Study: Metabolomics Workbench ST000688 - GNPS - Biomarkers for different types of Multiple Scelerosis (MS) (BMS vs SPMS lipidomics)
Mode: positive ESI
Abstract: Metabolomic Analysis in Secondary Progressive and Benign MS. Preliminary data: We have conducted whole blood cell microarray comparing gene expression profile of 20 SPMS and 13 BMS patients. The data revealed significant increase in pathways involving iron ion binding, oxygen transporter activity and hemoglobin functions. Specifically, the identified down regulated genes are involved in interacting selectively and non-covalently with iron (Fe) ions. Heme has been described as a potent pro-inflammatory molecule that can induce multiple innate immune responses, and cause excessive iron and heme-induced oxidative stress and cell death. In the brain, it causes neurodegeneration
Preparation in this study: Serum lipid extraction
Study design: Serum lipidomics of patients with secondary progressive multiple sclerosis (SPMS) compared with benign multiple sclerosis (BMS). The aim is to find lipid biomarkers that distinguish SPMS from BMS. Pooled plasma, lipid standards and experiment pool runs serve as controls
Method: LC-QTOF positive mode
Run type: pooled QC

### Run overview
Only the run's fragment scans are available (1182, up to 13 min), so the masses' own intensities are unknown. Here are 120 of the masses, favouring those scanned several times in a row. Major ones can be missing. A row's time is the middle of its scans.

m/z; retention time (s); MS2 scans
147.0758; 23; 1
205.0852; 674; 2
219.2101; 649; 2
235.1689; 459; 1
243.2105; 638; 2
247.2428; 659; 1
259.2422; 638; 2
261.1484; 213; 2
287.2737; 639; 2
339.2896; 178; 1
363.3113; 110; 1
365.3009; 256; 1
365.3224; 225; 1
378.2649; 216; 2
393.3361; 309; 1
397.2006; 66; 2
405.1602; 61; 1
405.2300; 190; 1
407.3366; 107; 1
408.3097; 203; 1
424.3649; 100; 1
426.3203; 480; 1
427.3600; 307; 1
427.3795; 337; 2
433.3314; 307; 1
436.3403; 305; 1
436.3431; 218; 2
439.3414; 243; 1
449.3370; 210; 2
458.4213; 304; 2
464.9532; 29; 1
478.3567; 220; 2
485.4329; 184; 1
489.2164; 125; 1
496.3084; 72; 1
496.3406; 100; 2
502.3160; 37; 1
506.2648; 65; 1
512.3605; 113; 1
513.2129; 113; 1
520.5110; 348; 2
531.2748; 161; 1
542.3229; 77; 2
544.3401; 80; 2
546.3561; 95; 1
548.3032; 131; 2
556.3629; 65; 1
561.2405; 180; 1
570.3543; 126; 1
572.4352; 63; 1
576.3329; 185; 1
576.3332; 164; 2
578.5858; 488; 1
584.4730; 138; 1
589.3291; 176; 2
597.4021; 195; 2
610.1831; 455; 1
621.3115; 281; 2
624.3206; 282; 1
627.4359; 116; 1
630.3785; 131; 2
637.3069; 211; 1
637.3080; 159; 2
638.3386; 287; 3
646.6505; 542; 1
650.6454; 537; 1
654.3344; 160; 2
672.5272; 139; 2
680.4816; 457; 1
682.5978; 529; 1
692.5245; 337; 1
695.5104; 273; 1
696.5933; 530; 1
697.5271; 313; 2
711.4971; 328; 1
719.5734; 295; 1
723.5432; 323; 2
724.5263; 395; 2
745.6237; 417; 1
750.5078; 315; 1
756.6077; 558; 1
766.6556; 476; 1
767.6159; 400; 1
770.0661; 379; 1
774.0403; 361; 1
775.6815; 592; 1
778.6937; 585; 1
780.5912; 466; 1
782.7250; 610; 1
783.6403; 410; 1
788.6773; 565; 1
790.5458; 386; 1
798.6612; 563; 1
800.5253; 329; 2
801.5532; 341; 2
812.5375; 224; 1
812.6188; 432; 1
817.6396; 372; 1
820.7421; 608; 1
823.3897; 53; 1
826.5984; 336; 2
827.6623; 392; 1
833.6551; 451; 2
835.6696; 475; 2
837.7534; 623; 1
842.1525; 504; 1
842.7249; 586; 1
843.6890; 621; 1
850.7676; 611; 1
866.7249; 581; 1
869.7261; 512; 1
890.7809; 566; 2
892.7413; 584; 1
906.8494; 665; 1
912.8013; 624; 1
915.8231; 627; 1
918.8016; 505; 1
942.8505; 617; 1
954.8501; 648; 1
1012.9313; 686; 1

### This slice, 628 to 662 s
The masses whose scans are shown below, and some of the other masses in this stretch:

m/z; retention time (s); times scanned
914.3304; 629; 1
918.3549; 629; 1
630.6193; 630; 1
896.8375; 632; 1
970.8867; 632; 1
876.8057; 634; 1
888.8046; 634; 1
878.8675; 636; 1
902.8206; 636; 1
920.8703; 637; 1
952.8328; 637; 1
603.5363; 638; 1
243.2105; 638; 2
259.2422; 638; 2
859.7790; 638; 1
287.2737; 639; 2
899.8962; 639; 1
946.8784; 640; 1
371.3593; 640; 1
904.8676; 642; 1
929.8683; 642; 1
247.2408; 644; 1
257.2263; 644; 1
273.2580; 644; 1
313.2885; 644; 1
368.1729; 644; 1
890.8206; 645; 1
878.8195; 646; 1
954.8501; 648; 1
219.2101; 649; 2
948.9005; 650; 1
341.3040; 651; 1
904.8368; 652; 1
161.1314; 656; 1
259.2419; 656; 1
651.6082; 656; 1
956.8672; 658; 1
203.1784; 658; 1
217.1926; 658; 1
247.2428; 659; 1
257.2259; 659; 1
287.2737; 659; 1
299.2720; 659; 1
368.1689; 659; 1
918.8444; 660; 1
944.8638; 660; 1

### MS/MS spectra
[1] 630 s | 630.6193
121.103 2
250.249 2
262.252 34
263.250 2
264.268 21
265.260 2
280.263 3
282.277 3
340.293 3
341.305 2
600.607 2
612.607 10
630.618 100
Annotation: Cer 42:2;O2, C42H81NO3, [M+H-H2O]+; ceramide by its class-specific fragments.
Assigned peaks:
262.252 C18H32N+
264.268 C18H34N+
280.263 C18H34NO+
282.277 C18H36NO+
600.607 C41H78NO+ loss of CH2O
612.607 C42H78NO+ loss of H2O
630.618 precursor

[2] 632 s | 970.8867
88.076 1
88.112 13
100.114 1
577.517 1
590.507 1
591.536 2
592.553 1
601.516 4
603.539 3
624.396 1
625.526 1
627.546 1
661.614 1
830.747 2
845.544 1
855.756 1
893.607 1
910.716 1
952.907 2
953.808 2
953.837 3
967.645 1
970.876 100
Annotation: Ion formula C62H116NO6+; adduct and structure open. Class: Glycerolipids.
Assigned peaks:
577.517 C37H69O4+
591.536 C38H71O4+
592.553 C42H72O+•
601.516 C39H69O4+
661.614 C43H81O4+
970.876 precursor

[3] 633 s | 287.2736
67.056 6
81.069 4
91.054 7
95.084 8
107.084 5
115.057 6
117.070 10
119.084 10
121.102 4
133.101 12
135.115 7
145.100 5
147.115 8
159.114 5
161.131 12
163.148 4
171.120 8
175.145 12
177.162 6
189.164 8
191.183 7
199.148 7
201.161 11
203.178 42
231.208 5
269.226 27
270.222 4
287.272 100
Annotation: Ion formula C21H35+; adduct and structure open. This scan alone may not settle the call.

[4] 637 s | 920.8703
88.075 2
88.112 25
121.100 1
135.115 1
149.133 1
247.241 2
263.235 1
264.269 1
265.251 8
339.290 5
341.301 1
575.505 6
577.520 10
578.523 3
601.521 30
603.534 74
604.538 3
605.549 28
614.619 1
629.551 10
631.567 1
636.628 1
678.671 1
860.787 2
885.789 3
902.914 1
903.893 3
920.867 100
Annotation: Tentative composition C58H114NO6+.

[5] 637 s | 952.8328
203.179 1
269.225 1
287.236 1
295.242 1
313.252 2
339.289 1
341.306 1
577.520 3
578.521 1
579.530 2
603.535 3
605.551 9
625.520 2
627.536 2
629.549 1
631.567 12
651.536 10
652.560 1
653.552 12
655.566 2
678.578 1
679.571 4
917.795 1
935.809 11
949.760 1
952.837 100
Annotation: Ion formula C61H110NO6+; adduct and structure open. Class: Glycerolipids.
Assigned peaks:
203.179 C15H23+
269.225 C20H29+
287.236 C20H31O+
295.242 C22H31+
313.252 C22H33O+
339.289 C21H39O3+
341.306 C21H41O3+
577.520 C37H69O4+
603.535 C39H71O4+
605.551 C39H73O4+
625.520 C41H69O4+
627.536 C41H71O4+
629.549 C41H73O4+
631.567 C41H75O4+
651.536 C43H71O4+
653.552 C43H73O4+
655.566 C43H75O4+
679.571 C41H77NO6+•
917.795 C61H105O5+ loss of H2O + NH3
935.809 C61H107O6+ loss of NH3
952.837 precursor

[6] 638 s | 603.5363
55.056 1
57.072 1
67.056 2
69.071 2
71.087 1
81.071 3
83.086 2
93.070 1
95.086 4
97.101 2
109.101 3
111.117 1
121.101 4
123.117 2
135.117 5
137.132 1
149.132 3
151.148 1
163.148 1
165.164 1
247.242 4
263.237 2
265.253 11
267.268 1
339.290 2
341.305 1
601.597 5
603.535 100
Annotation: Ion C39H71O4+, likely [M+H-H2O]+ of C39H72O5; structure open.
Assigned peaks:
81.071 C6H9+
83.086 C6H11+
93.070 C7H9+
95.086 C7H11+
97.101 C7H13+
109.101 C8H13+
111.117 C8H15+
121.101 C9H13+
123.117 C9H15+
135.117 C10H15+
137.132 C10H17+
149.132 C11H17+
151.148 C11H19+
163.148 C12H19+
165.164 C12H21+
247.242 C18H31+
263.237 C18H31O+
265.253 C18H33O+
267.268 C18H35O+
339.290 C21H39O3+
341.305 C21H41O3+
603.535 precursor

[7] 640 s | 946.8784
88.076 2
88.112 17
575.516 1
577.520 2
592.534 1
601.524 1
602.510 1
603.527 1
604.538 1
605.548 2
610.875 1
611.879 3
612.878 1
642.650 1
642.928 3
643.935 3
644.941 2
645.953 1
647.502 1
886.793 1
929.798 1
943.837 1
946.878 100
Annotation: Tentative composition C60H116NO6+. This scan alone may not settle the call.
Assigned peaks:
577.520 C37H69O4+
605.548 C39H73O4+
642.650 C44H84NO+
946.878 precursor

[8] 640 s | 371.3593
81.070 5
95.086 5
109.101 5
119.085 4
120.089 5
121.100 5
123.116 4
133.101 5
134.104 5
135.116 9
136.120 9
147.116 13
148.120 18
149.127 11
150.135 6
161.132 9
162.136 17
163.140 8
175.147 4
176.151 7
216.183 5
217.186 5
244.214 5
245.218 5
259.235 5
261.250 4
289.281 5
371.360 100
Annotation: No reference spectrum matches. No formula scored well. Low-mass fragments fit 161.132 C12H17+, 149.127 C6H17N2O2+, 147.116 C11H15+, 135.116 C10H15+, 133.101 C10H13+, 123.116 C9H15+, 119.085 C9H11+, 109.101 C8H13+, 95.086 C7H11+, 81.070 C6H9+.

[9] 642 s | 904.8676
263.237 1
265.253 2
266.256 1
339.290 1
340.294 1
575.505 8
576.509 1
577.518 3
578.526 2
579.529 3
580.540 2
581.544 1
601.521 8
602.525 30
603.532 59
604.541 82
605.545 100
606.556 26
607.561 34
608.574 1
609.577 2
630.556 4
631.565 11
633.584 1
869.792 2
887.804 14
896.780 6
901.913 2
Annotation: Tentative composition C58H114NO5+. This ion alone may not settle the call.
Assigned peaks:
604.541 C39H72O4+•
605.545 C39H73O4+
607.561 C39H75O4+

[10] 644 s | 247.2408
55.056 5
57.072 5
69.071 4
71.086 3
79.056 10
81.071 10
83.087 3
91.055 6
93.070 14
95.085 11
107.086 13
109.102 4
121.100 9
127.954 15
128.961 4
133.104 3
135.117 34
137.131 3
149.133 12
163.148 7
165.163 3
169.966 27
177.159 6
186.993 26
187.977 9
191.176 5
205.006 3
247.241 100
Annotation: Ion formula C18H31+; adduct and structure open.

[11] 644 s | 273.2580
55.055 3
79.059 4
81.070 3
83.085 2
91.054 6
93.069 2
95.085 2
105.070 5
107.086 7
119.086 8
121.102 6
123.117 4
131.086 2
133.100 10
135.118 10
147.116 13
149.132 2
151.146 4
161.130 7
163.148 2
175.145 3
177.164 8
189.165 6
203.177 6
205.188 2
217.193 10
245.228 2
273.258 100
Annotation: Tentative composition C20H33+.
Assigned peaks:
55.055 C4H7+
81.070 C6H9+ loss of C14H24
83.085 C6H11+ loss of C14H22
91.054 C7H7+ loss of C13H26
93.069 C7H9+ loss of C13H24
95.085 C7H11+ loss of C13H22
105.070 C8H9+ loss of C12H24
107.086 C8H11+ loss of C12H22
119.086 C9H11+ loss of C11H22
121.102 C9H13+ loss of C11H20
123.117 C9H15+ loss of C11H18
131.086 C10H11+ loss of C10H22
133.100 C10H13+ loss of C10H20
135.118 C10H15+ loss of C10H18
147.116 C11H15+ loss of C9H18
149.132 C11H17+ loss of C9H16
163.148 C12H19+ loss of C8H14
177.164 C13H21+ loss of C7H12
189.165 C14H21+ loss of C6H12
217.193 C16H25+ loss of C4H8
273.258 precursor

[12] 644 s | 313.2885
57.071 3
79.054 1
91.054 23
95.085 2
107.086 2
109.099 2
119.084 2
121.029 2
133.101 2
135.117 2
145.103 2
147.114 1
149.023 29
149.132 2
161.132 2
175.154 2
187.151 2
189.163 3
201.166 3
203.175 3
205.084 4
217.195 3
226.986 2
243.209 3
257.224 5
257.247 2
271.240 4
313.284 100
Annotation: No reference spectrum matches. No formula scored well. Losses from the precursor: C3H6 to 271.240, C4H8 to 257.224. Low-mass fragments fit 135.117 C10H15+, 133.101 C10H13+, 107.086 C8H11+, 95.085 C7H11+, 91.054 C7H7+. Often a marker: 91.054 (benzyl or tropylium); isomers are possible.

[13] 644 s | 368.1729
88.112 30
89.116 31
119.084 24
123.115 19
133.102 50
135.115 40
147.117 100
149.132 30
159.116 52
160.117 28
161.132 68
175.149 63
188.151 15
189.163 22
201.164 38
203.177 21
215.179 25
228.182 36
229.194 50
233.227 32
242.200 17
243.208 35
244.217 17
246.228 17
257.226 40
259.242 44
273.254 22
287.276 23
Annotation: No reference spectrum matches. No formula scored well. Low-mass fragments fit 161.132 C12H17+, 159.116 C12H15+, 147.117 C11H15+, 88.112 C5H14N+.

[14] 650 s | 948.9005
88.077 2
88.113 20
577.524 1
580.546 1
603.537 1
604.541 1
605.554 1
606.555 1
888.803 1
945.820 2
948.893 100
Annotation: Tentative composition C60H118NO6+. This scan alone may not settle the call.

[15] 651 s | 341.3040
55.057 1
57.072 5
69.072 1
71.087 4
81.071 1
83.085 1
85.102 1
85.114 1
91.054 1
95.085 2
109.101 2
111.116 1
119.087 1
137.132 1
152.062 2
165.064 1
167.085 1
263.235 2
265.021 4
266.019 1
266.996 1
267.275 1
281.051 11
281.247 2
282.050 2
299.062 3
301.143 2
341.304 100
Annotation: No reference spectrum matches. No formula scored well. Low-mass fragments fit 137.132 C10H17+, 111.116 C8H15+, 109.101 C8H13+, 95.085 C7H11+, 91.054 C7H7+, 85.102 C6H13+, 83.085 C6H11+, 81.071 C6H9+.

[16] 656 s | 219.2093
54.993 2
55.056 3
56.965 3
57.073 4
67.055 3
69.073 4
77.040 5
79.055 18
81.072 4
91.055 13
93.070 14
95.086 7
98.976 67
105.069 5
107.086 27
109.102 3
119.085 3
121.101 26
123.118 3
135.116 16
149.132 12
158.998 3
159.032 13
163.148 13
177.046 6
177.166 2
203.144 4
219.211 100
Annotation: Tentative composition C16H27+.
Assigned peaks:
79.055 C6H7+ loss of C10H20
91.055 C7H7+ loss of C9H20
93.070 C7H9+ loss of C9H18
95.086 C7H11+ loss of C9H16
105.069 C8H9+ loss of C8H18
107.086 C8H11+ loss of C8H16
119.085 C9H11+ loss of C7H16
121.101 C9H13+ loss of C7H14
135.116 C10H15+ loss of C6H12
149.132 C11H17+ loss of C5H10
163.148 C12H19+ loss of C4H8
219.211 precursor

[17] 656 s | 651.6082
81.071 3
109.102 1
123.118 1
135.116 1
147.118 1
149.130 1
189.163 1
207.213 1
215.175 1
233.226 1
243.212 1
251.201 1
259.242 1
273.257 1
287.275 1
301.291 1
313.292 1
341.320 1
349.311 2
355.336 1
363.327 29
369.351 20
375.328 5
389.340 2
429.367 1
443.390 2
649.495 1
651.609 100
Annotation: Tentatively the lipid CE 18:1 (C45H78O2, [M+H]+).
Assigned peaks:
135.116 C10H15+
233.226 C17H29+
243.212 C18H27+
301.291 C22H37+
349.311 C23H41O2+
363.327 C24H43O2+
369.351 C27H45+
375.328 C25H43O2+
389.340 C26H45O2+
443.390 C30H51O2+
651.609 precursor

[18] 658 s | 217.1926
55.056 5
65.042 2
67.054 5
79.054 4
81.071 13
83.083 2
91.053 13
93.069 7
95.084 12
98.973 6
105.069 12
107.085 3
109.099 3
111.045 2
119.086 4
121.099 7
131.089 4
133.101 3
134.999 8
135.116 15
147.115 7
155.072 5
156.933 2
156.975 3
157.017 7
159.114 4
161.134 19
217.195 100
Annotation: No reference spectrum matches. No formula scored well. Low-mass fragments fit 135.116 C10H15+, 91.053 C7H7+, 79.054 C6H7+, 67.054 C5H7+. Often a marker: 91.053 (benzyl or tropylium); isomers are possible.

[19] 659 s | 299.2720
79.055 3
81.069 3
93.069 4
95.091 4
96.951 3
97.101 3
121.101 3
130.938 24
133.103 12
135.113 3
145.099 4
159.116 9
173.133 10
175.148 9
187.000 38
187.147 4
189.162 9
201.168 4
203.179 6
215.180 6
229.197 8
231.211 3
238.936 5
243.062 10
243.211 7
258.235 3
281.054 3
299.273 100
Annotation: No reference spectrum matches. No formula scored well. Low-mass fragments fit 173.133 C13H17+, 159.116 C12H15+, 121.101 C9H13+, 97.101 C7H13+, 93.069 C7H9+, 79.055 C6H7+.

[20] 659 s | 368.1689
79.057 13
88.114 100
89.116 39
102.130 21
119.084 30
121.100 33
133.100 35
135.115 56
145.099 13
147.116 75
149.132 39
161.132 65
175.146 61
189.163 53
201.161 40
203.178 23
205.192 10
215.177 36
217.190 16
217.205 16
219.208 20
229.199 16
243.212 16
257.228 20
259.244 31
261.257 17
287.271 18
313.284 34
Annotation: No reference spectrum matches. No formula scored well. Low-mass fragments fit 161.132 C12H17+, 149.132 C11H17+.

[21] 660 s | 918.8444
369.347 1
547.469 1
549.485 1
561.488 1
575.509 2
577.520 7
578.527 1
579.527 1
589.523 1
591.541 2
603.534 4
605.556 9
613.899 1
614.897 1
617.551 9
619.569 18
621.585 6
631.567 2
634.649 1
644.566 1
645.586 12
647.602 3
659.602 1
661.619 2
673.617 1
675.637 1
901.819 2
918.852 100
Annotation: Ion formula C58H112NO6+; adduct and structure open. Class: Glycerolipids.
Assigned peaks:
547.469 C35H63O4+
549.485 C35H65O4+
561.488 C36H65O4+
577.520 C37H69O4+
603.534 C39H71O4+
617.551 C40H73O4+
619.569 C40H75O4+
621.585 C40H77O4+
631.567 C41H75O4+
901.819 C58H109O6+ loss of NH3
918.852 precursor

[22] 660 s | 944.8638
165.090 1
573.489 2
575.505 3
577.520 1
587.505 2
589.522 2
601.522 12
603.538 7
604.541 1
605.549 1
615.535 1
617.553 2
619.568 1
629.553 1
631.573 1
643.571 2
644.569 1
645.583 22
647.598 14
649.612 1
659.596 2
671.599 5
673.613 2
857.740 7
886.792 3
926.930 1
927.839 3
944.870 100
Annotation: Ion formula C60H114NO6+; adduct and structure open. Class: Glycerolipids.
Assigned peaks:
165.090 C10H13O2+
573.489 C37H65O4+
575.505 C37H67O4+
587.505 C38H67O4+
589.522 C38H69O4+
601.522 C39H69O4+
603.538 C39H71O4+
605.549 C39H73O4+
617.553 C40H73O4+
619.568 C40H75O4+
629.553 C41H73O4+
645.583 C42H77O4+
647.598 C42H79O4+
649.612 C42H81O4+
659.596 C43H79O4+
671.599 C44H79O4+
673.613 C44H81O4+
886.792 C57H106O6+•
927.839 C60H111O6+ loss of NH3
944.870 precursor

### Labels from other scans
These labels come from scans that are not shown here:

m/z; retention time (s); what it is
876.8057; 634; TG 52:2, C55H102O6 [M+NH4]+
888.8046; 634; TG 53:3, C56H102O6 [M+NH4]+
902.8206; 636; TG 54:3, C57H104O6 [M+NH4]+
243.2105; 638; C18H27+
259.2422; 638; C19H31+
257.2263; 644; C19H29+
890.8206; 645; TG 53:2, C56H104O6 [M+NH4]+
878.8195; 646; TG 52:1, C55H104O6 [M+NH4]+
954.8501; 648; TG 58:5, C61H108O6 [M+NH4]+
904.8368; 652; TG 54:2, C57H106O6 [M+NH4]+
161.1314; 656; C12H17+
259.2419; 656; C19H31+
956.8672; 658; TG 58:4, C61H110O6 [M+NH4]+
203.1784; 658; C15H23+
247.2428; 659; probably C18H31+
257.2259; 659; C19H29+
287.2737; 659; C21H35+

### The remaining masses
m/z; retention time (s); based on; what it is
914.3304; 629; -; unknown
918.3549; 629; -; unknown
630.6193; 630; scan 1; Cer 42:2;O2, C42H81NO3 [M+H-H2O]+
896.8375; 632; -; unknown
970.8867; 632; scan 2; C62H116NO6+
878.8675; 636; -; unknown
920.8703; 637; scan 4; tentatively C58H114NO6+
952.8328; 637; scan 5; C61H110NO6+
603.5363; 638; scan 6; probably C39H72O5 [M+H-H2O]+
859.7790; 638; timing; probably [M+H]+ of the molecule that gives 876.8057 (TG 52:2)
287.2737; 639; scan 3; probably C21H35+
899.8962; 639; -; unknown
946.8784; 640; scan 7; tentatively C60H116NO6+
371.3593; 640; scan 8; unknown
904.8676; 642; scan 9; tentatively C58H114NO5+
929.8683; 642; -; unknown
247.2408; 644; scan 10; probably C18H31+
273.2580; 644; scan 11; tentatively C20H33+
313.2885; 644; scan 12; unknown
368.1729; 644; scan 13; unknown
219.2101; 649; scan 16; tentatively C16H27+
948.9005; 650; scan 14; tentatively C60H118NO6+
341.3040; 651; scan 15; unknown
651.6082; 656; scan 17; tentatively CE 18:1, C45H78O2 [M+H]+
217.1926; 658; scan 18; unknown
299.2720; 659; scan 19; unknown
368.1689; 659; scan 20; unknown
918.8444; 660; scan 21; C58H112NO6+
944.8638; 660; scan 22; C60H114NO6+

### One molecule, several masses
- At 634 s, 2 masses probably come from one molecule, TG 52:2 (C55H102O6): 876.8057 [M+NH4]+ and 859.7790 [M+H]+.